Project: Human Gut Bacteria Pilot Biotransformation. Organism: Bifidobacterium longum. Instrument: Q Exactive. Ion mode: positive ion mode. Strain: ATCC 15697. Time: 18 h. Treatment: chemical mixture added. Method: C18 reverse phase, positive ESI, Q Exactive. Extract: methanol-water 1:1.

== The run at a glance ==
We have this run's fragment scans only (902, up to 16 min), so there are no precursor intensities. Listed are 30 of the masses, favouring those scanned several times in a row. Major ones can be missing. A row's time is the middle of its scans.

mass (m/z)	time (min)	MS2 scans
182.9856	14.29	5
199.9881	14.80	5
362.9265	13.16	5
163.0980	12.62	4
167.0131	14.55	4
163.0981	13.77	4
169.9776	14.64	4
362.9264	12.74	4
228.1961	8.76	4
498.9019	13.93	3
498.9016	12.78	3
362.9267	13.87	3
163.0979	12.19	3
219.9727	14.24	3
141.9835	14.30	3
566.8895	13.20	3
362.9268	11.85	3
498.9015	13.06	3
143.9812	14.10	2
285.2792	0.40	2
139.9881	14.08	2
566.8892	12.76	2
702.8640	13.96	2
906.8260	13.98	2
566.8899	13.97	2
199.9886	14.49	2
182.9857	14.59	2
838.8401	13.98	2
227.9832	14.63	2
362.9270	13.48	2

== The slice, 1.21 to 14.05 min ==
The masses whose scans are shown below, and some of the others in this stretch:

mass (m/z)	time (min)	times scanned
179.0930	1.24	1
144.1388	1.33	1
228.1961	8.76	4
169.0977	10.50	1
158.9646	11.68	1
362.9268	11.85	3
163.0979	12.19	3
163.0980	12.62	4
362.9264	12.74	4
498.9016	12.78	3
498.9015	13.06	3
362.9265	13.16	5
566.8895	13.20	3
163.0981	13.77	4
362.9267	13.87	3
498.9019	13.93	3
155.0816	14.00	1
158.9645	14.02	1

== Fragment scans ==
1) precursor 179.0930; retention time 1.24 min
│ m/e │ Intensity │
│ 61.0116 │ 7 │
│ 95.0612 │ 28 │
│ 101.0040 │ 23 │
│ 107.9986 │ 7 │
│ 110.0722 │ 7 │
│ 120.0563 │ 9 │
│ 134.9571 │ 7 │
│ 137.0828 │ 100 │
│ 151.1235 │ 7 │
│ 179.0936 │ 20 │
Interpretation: C8H11N4O+; most likely C8H10N4O as [M+H]+. No structure assigned. Confidence 0.88.
Peak assignments:
- 95.0612 = C5H7N2+ (C3H4N2O lost)
- 110.0722 = C5H8N3+ (C3H3NO lost)
- 120.0563 = C6H6N3+ (C2H5NO lost)
- 137.0828 = C6H9N4+ (C2H2O lost)
- 179.0936 = C8H11N4O+ precursor

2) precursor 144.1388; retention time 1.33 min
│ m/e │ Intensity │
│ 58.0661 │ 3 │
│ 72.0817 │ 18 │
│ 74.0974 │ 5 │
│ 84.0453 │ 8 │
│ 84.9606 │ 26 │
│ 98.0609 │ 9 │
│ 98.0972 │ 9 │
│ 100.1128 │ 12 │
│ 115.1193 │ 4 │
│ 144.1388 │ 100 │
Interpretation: Ion formula C8H18NO+; adduct and structure open. Confidence 0.98.
Peak assignments:
- 58.0661 = C3H8N+ (C5H10O lost)
- 72.0817 = C4H10N+ (C4H8O lost)
- 74.0974 = C4H12N+ (C4H6O lost)
- 98.0972 = C6H12N+ (C2H6O lost)
- 100.1128 = C6H14N+ (C2H4O lost)
- 144.1388 = C8H18NO+ precursor
Possible structures for C8H17NO [M+H]+ (probability):
- 3-(diethylamino)butan-2-one, CCN(CC)C(C)C(C)=O 0.23
- none of these 0.77

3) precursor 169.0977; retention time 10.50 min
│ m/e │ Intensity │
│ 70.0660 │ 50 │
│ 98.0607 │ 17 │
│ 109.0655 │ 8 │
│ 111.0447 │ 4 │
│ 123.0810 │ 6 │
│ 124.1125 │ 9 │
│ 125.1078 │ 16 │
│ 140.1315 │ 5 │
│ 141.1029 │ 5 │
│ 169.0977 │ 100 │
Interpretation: Tentatively Cyclo(-Ala-Pro), CC1N=C(O)C2CCCN2C1=O (C8H12N2O2, [M+H]+). Confidence 0.58. Likely class: Carboxylic acids and derivatives.
Peak assignments:
- 70.0660 = C4H8N+ (C4H5NO2 lost)
- 98.0607 = C5H8NO+ (C3H5NO lost)
- 109.0655 = C7H9O+ (CH4N2O lost)
- 111.0447 = C6H7O2+ (C2H6N2 lost)
- 125.1078 = C7H13N2+ (CO2 lost)
- 141.1029 = C7H13N2O+ (CO lost)
- 169.0977 = C8H13N2O2+ precursor
Possible structures for C8H12N2O2 [M+H]+ (probability):
- Cyclo(-Ala-Pro), CC1N=C(O)C2CCCN2C1=O 0.58
- none of these 0.42

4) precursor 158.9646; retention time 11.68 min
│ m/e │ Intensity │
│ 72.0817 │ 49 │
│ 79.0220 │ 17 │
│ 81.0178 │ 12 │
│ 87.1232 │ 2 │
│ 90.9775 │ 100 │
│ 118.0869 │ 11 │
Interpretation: No confident formula. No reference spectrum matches.

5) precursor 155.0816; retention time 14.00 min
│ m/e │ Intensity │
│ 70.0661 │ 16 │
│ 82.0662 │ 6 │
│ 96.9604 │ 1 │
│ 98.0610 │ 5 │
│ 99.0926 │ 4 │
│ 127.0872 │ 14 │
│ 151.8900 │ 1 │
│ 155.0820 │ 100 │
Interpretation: Likely Cyclo-prolylglycine, O=C1NCC(=O)N2CCCC12 or a close isomer (C7H10N2O2, [M+H]+). Confidence 0.75. Likely class: Carboxylic acids and derivatives.
Peak assignments:
- 70.0661 = C4H8N+ (C3H3NO2 lost)
- 82.0662 = C5H8N+ (C2H3NO2 lost)
- 98.0610 = C5H8NO+ (C2H3NO lost)
- 99.0926 = C5H11N2+ (C2O2 lost)
- 127.0872 = C6H11N2O+ (CO lost)
- 155.0820 = C7H11N2O2+ precursor
Possible structures for C7H10N2O2 [M+H]+ (probability):
- Cyclo-prolylglycine, O=C1NCC(=O)N2CCCC12 0.46
- none of these 0.54

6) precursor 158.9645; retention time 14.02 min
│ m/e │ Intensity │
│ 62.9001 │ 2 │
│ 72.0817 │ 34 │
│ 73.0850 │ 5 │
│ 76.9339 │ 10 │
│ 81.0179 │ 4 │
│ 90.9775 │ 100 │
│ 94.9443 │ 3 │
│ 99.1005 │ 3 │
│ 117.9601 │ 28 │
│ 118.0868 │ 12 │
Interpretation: Likely salt cluster ion. Confidence 0.80.

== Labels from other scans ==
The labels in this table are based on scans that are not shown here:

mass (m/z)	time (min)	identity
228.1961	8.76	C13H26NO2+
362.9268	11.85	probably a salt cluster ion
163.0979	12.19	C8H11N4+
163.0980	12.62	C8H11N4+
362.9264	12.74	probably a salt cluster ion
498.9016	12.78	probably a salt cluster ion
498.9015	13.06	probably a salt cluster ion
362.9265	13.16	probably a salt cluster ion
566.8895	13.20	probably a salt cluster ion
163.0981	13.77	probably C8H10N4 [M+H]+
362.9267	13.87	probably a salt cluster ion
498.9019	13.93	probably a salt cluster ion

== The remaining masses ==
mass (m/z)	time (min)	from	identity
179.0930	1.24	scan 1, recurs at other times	probably C8H10N4O [M+H]+ (perhaps background, or a peak's tail)
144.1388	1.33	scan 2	C8H18NO+
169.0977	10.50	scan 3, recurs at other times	tentatively Cyclo(-Ala-Pro), C8H12N2O2 [M+H]+ (perhaps background, or a peak's tail)
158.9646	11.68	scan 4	unassigned
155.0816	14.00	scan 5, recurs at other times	likely Cyclo-prolylglycine or an isomer, C7H10N2O2 [M+H]+ (perhaps background, or a peak's tail)
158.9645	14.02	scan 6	probably a salt cluster ion